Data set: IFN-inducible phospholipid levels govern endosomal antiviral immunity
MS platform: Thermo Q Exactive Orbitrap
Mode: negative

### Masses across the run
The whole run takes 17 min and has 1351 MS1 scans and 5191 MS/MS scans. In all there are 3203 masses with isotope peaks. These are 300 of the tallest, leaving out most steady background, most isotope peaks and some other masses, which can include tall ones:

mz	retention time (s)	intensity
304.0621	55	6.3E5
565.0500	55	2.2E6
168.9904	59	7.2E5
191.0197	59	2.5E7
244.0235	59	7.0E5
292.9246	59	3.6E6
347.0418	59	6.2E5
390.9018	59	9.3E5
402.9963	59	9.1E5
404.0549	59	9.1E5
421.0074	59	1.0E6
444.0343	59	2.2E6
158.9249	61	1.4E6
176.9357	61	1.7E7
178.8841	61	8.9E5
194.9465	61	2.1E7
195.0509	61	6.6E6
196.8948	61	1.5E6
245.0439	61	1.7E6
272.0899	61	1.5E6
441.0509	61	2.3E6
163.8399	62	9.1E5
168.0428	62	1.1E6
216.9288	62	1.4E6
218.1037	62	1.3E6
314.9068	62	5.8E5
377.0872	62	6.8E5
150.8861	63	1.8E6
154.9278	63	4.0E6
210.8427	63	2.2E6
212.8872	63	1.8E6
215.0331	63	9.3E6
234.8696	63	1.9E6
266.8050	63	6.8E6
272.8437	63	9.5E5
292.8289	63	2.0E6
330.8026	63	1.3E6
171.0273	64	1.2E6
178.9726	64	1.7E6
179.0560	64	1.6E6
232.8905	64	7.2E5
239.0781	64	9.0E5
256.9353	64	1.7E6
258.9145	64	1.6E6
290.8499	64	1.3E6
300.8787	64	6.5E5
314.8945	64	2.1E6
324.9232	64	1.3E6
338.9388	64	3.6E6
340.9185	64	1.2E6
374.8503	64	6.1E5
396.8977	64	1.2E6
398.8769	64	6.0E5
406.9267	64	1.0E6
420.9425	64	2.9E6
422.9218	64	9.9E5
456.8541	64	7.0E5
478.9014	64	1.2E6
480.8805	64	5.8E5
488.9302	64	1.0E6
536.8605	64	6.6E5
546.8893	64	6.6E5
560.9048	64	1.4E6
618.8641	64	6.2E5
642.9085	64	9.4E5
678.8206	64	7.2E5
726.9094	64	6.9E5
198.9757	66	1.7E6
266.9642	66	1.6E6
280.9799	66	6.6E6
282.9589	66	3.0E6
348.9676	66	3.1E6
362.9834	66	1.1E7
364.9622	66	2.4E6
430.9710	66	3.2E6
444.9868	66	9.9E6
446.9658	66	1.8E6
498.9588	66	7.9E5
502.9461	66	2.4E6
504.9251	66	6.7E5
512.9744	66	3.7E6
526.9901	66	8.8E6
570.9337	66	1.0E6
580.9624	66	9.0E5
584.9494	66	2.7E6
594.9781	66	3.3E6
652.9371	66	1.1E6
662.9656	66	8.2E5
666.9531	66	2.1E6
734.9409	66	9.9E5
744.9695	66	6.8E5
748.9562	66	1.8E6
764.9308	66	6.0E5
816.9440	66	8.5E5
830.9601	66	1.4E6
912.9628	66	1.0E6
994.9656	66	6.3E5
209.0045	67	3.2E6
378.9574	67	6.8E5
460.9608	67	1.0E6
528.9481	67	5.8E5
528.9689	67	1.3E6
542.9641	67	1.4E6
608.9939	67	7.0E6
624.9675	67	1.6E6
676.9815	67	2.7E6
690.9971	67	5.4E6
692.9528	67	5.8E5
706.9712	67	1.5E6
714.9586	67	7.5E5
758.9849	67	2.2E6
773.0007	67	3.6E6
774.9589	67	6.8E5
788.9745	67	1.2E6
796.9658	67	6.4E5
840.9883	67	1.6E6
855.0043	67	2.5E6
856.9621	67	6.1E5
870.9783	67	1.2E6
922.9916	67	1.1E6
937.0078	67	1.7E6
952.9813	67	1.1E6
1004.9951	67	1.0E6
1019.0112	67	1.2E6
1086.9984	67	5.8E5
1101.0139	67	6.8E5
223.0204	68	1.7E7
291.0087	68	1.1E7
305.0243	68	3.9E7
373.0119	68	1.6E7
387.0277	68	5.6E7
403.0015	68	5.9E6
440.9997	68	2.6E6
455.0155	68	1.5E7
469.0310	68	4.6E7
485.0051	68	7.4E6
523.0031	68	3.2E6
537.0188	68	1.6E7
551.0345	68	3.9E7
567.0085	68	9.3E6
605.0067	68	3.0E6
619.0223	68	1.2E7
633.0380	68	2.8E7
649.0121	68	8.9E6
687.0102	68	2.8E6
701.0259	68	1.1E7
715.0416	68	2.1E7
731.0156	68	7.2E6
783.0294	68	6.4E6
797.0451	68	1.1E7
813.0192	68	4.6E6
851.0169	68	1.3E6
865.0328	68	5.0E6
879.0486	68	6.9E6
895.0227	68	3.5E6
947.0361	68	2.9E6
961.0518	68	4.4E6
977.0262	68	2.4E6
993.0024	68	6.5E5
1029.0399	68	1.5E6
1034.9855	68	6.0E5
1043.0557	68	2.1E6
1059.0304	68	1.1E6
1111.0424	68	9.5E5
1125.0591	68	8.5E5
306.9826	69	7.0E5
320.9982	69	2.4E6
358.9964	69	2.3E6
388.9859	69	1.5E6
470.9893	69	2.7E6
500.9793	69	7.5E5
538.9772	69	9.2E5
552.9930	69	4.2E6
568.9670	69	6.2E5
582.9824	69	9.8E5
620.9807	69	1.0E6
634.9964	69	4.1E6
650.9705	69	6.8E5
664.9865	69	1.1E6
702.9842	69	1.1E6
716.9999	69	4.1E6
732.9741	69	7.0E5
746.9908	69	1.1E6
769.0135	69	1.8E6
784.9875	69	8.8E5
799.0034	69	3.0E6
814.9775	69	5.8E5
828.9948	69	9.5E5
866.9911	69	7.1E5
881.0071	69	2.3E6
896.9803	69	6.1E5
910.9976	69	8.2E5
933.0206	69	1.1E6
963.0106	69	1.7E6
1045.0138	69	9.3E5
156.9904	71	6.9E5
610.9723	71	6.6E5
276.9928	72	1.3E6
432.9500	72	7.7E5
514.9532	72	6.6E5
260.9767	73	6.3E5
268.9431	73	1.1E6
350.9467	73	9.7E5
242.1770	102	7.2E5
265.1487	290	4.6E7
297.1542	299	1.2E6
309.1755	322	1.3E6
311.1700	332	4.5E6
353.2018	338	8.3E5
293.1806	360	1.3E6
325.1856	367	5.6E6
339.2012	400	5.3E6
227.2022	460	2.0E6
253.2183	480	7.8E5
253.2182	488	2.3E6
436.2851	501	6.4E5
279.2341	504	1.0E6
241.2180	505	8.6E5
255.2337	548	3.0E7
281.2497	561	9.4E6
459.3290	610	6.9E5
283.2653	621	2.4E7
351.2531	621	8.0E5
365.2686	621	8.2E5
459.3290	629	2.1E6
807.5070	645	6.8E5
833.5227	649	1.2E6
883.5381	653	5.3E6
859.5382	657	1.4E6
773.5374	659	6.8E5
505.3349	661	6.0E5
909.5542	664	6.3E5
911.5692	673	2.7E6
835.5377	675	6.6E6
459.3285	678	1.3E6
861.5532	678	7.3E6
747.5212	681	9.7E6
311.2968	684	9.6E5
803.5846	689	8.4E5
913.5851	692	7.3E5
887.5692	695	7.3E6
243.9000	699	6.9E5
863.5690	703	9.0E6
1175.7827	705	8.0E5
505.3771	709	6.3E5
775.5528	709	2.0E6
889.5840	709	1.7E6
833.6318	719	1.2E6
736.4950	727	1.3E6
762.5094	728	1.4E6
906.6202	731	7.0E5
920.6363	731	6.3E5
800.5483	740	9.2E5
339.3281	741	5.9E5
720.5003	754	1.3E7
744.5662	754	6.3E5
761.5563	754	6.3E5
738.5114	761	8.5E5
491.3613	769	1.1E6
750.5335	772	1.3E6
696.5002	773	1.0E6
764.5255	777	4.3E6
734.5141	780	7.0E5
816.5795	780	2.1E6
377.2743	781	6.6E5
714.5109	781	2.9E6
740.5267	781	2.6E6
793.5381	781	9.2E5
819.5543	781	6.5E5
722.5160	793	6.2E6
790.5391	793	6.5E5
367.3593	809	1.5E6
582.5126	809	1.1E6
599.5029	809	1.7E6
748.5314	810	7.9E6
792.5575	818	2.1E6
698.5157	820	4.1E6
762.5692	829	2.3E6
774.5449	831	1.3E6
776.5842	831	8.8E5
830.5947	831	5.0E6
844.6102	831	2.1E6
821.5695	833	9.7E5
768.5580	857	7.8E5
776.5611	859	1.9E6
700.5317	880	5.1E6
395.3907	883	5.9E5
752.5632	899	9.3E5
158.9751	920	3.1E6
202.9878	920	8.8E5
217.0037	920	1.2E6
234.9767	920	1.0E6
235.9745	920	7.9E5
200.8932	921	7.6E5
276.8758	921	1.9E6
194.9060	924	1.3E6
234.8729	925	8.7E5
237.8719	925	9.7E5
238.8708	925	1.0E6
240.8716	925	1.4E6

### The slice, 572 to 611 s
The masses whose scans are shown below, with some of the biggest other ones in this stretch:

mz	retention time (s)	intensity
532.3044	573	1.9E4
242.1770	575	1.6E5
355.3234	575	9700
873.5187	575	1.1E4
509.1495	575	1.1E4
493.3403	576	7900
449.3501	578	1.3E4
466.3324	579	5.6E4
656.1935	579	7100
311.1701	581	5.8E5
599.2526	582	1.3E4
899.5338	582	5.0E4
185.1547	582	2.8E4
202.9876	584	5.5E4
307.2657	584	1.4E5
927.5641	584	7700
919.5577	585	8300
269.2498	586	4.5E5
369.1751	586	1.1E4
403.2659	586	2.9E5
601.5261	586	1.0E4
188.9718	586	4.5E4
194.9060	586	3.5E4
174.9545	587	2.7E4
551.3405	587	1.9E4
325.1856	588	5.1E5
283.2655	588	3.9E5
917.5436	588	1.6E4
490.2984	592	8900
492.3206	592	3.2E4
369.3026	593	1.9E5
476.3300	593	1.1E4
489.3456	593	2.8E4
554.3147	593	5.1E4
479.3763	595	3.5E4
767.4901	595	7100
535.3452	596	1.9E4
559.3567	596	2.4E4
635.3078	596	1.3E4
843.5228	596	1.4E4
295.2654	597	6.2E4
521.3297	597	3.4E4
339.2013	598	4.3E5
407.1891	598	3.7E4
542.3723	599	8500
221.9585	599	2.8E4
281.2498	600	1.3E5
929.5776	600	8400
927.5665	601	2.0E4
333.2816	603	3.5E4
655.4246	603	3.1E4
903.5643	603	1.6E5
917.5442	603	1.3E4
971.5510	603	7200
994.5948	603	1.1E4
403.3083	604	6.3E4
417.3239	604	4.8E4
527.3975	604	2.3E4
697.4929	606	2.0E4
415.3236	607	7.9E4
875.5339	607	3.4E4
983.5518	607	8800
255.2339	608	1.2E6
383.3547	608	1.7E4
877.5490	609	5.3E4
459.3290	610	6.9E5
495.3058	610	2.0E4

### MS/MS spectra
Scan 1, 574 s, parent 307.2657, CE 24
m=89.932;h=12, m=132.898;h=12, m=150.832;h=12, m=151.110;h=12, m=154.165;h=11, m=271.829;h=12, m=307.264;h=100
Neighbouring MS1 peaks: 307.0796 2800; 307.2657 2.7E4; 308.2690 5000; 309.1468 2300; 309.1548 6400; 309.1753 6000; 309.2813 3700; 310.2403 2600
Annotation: Ion formula probably C20H35O2-.

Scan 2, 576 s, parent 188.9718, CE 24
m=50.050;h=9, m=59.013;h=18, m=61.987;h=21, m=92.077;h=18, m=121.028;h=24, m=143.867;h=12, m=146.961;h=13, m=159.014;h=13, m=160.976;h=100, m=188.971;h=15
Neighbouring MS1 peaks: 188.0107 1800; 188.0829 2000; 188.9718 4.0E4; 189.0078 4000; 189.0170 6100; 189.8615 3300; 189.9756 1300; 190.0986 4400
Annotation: Precursor loses CO to 160.976, C2H2O to 146.961.

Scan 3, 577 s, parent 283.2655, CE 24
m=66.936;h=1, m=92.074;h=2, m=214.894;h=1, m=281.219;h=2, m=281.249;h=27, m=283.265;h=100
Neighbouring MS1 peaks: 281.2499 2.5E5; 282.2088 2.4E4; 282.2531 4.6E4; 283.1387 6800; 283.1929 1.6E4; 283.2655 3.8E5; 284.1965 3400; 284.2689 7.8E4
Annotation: Ion C18H35O2-, likely [M-H]- of C18H36O2; structure open.

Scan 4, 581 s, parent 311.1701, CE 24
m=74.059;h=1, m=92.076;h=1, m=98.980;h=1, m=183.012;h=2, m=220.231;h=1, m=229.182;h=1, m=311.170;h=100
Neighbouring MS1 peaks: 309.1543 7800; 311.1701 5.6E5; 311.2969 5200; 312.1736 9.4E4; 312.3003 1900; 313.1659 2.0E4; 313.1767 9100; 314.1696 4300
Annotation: Ion formula probably C17H27O3S-. A better scan would help confirm this.

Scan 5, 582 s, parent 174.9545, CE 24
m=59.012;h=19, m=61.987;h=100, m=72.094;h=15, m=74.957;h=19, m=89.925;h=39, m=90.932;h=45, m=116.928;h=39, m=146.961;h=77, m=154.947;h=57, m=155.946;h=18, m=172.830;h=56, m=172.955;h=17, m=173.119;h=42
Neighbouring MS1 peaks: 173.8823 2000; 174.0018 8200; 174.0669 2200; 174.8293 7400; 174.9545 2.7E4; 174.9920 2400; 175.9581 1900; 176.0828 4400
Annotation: Likely inorganic or metal-containing ion.

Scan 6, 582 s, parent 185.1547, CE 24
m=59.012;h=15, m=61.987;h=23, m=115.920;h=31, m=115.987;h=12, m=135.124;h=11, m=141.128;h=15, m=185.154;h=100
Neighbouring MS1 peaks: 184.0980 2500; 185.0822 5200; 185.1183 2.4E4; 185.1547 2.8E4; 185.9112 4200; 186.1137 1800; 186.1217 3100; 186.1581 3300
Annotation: Ion formula probably C11H21O2-. A better scan would help confirm this. The spectrum may be mixed.

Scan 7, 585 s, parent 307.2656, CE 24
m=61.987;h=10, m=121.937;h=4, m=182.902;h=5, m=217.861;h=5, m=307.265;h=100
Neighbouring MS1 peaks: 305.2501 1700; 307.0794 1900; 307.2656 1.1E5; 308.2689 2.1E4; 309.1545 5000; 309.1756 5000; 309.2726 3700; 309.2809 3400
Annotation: Ion formula probably C20H35O2-.

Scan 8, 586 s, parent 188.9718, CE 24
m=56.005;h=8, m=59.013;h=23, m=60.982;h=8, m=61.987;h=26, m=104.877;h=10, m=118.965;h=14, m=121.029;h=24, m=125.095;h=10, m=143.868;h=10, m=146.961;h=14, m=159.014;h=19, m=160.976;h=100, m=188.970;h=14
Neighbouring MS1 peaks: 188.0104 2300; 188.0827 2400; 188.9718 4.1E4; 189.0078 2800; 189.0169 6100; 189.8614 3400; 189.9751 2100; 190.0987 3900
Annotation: Precursor loses CO to 160.976, C2H2O to 146.961.

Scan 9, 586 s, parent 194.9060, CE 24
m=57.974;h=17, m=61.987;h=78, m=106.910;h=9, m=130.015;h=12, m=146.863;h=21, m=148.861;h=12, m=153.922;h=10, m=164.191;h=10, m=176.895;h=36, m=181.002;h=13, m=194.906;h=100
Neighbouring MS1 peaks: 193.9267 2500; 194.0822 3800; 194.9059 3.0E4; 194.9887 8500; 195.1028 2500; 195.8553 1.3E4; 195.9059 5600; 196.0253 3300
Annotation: Likely inorganic or metal-containing ion.

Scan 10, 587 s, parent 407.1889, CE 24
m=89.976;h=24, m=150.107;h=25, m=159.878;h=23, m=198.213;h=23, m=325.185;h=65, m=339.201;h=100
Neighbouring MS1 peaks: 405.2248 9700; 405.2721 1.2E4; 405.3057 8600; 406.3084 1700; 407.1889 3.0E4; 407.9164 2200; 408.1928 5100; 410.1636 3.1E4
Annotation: Ion formula probably C20H32NaO5S-. This ion alone may not settle the call.
Assigned peaks:
m/z 325.185 C18H29O3S- (C2H3NaO2 lost)
m/z 339.201 C19H31O3S- (CHNaO2 lost)

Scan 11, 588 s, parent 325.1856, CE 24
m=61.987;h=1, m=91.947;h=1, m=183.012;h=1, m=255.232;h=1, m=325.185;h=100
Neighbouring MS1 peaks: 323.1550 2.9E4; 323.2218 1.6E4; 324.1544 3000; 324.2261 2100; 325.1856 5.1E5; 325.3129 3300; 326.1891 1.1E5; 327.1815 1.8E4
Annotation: Ion formula C18H29O3S-; adduct and structure open. A better scan would help confirm this.

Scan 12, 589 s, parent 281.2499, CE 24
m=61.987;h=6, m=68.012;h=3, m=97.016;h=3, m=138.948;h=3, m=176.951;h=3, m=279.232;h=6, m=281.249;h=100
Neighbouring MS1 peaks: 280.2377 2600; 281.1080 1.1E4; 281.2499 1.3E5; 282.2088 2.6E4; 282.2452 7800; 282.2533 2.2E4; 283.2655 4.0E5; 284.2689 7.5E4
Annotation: Ion formula C18H33O2-; adduct and structure open. A better scan would help confirm this.

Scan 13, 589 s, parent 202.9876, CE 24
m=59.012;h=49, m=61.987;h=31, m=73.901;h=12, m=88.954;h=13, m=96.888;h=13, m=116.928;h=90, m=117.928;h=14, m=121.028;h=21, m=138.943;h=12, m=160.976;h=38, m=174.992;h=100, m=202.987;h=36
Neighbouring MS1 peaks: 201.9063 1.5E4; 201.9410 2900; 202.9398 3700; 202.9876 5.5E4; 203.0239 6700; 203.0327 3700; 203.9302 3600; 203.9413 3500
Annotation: Precursor loses CO to 174.992, C2H2O to 160.976.

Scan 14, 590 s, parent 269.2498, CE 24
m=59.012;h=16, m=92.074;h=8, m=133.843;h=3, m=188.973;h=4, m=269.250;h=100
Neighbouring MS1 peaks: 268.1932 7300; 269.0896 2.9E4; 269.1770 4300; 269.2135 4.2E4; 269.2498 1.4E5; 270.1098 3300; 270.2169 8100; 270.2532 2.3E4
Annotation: Ion formula probably C17H33O2-.

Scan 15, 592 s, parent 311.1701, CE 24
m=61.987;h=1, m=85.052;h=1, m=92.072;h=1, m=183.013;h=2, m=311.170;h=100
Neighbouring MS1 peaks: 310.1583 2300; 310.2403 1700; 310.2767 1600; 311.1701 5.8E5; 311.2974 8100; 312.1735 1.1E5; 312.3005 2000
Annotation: Ion formula C17H27O3S-; adduct and structure open. A better scan would help confirm this.

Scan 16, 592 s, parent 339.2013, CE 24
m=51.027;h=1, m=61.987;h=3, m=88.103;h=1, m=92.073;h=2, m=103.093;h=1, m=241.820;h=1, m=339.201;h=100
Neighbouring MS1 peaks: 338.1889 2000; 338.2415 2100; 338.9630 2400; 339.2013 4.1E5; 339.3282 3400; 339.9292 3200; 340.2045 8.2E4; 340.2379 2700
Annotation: Ion formula probably C19H31O3S-. A better scan would help confirm this.

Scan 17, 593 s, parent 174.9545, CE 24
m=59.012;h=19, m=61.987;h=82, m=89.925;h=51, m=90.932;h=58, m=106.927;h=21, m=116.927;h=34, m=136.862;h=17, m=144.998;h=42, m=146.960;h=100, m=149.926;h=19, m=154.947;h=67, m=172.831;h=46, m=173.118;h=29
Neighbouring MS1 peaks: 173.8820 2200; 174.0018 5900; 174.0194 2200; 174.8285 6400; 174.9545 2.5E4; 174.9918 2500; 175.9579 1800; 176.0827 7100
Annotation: Likely inorganic or metal-containing ion.

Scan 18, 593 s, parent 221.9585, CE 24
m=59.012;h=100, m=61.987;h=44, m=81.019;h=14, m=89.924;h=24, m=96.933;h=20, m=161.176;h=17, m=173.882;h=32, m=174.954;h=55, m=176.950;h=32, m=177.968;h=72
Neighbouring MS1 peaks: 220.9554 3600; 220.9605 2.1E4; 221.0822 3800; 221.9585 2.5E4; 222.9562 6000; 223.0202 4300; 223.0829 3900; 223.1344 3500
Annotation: Likely inorganic or metal-containing ion.

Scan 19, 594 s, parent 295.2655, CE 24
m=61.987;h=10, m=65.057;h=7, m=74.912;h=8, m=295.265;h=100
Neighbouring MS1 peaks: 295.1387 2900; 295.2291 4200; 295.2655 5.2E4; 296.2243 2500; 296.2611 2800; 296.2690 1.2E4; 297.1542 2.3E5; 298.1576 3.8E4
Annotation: Ion formula probably C19H35O2-.

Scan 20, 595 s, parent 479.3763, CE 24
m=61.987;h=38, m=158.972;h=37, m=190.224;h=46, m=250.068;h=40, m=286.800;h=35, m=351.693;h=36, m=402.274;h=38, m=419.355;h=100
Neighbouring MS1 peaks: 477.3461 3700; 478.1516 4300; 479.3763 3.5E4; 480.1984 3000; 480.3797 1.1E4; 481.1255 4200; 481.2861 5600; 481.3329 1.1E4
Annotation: Ion formula C29H51O5-; adduct and structure open. Much of the strong signal is not assigned to this ion.

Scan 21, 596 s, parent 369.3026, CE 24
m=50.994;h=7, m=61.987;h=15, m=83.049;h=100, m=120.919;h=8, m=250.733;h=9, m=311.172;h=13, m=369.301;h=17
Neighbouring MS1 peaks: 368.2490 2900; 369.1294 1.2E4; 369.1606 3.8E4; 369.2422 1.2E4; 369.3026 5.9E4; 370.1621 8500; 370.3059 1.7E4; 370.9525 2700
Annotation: Ion formula C22H41O4-; adduct and structure open. The spectrum may be mixed.

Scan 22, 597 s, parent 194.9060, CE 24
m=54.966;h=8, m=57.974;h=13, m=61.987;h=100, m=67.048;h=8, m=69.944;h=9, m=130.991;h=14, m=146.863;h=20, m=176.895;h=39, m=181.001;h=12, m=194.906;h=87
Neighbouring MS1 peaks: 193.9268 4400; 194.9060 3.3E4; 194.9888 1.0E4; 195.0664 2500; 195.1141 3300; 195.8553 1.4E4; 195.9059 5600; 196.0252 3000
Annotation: Likely inorganic or metal-containing ion.

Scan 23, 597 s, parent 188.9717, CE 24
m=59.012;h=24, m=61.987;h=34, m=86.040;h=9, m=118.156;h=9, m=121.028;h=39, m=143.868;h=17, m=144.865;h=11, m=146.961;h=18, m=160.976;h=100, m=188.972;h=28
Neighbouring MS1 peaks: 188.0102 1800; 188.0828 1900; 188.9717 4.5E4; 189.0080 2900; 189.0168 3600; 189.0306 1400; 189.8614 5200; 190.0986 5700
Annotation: Precursor loses CO to 160.976, C2H2O to 146.961.

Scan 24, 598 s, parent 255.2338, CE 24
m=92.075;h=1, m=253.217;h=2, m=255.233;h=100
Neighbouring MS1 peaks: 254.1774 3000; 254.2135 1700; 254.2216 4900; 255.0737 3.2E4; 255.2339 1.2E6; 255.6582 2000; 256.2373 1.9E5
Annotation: Ion C16H31O2-, likely [M-H]- of C16H32O2; structure open.

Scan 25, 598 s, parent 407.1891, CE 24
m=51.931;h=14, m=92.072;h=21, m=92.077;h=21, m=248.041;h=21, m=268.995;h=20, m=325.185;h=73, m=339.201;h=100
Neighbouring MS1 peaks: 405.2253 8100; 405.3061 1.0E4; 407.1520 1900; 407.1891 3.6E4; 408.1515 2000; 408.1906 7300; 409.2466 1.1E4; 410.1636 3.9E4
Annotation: Ion formula probably C20H32NaO5S-. This ion alone may not settle the call.
Assigned peaks:
m/z 325.185 C18H29O3S- (C2H3NaO2 lost)
m/z 339.201 C19H31O3S- (CHNaO2 lost)

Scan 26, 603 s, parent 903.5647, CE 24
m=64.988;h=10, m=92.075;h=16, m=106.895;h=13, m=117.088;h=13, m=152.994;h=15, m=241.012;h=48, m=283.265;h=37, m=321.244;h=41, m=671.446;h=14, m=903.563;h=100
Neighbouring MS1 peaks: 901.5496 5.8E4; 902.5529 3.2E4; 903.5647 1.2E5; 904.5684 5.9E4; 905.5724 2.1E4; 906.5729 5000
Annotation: Ion C47H84O14P-, likely [M-H]- of C47H85O14P; structure open. Class: Glycerophospholipids.
Assigned peaks:
m/z 241.012 C6H10O8P-
m/z 283.265 C18H35O2-
m/z 321.244 C20H33O3-
m/z 903.563 precursor

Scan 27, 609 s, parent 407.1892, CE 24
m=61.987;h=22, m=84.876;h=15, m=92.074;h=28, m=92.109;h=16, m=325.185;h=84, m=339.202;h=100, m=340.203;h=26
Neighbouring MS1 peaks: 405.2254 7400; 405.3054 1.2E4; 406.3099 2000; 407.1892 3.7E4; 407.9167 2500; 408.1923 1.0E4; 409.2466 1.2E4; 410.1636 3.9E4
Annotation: Ion formula probably C20H32NaO5S-. This ion alone may not settle the call.

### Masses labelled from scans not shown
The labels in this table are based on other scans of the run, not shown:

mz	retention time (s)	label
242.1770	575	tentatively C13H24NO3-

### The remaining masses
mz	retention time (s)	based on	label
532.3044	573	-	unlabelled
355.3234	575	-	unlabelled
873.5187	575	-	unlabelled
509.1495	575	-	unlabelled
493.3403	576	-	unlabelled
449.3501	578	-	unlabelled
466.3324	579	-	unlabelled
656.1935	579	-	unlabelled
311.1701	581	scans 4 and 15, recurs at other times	tentatively C17H27O3S- (perhaps background, or a peak's tail)
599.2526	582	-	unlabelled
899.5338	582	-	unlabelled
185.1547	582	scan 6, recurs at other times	tentatively C11H21O2- (the spectrum may be mixed) (perhaps background, or a peak's tail)
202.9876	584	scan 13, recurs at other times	unlabelled (perhaps background, or a peak's tail)
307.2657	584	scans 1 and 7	tentatively C20H35O2-
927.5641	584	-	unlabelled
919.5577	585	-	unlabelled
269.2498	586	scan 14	tentatively C17H33O2-
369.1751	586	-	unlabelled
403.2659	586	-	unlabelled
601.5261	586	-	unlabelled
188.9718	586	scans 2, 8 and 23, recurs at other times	unlabelled (perhaps background, or a peak's tail)
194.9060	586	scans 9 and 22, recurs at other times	probably an inorganic or metal-containing ion (perhaps background, or a peak's tail)
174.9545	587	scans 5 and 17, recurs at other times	probably an inorganic or metal-containing ion (perhaps background, or a peak's tail)
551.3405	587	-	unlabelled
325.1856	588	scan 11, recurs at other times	probably C18H29O3S- (perhaps background, or a peak's tail)
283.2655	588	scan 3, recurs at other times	probably C18H36O2 [M-H]- (perhaps background, or a peak's tail)
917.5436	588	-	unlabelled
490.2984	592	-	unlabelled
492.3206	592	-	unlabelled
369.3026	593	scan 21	probably C22H41O4- (the spectrum may be mixed)
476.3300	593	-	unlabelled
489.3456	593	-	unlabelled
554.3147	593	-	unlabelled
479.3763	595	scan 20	probably C29H51O5- (the spectrum may be mixed)
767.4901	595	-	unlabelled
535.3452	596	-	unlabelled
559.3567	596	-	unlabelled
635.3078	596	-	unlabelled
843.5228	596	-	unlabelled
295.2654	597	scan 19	tentatively C19H35O2-
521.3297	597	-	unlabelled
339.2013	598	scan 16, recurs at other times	tentatively C19H31O3S- (perhaps background, or a peak's tail)
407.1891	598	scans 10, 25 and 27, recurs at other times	tentatively C20H32NaO5S- (perhaps background, or a peak's tail)
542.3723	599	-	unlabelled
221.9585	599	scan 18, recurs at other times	probably an inorganic or metal-containing ion (perhaps background, or a peak's tail)
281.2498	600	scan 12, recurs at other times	probably C18H33O2- (perhaps background, or a peak's tail)
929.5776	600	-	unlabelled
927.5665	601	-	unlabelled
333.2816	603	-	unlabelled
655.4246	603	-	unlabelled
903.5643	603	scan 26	probably C47H85O14P [M-H]-
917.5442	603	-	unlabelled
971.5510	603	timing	probably [M-H+HCOONa]- of the molecule that gives 903.5643 (C47H85O14P)
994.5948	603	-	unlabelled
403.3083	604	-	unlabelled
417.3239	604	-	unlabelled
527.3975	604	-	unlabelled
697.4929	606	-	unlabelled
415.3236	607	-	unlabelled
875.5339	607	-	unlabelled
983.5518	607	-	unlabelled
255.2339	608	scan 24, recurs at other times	probably C16H32O2 [M-H]- (perhaps background, or a peak's tail)
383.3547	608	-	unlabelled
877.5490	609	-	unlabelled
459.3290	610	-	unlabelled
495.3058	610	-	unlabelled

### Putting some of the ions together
- At 603 s, 2 masses probably come from one molecule, C47H85O14P: 903.5643 [M-H]- and 971.5510 [M-H+HCOONa]-.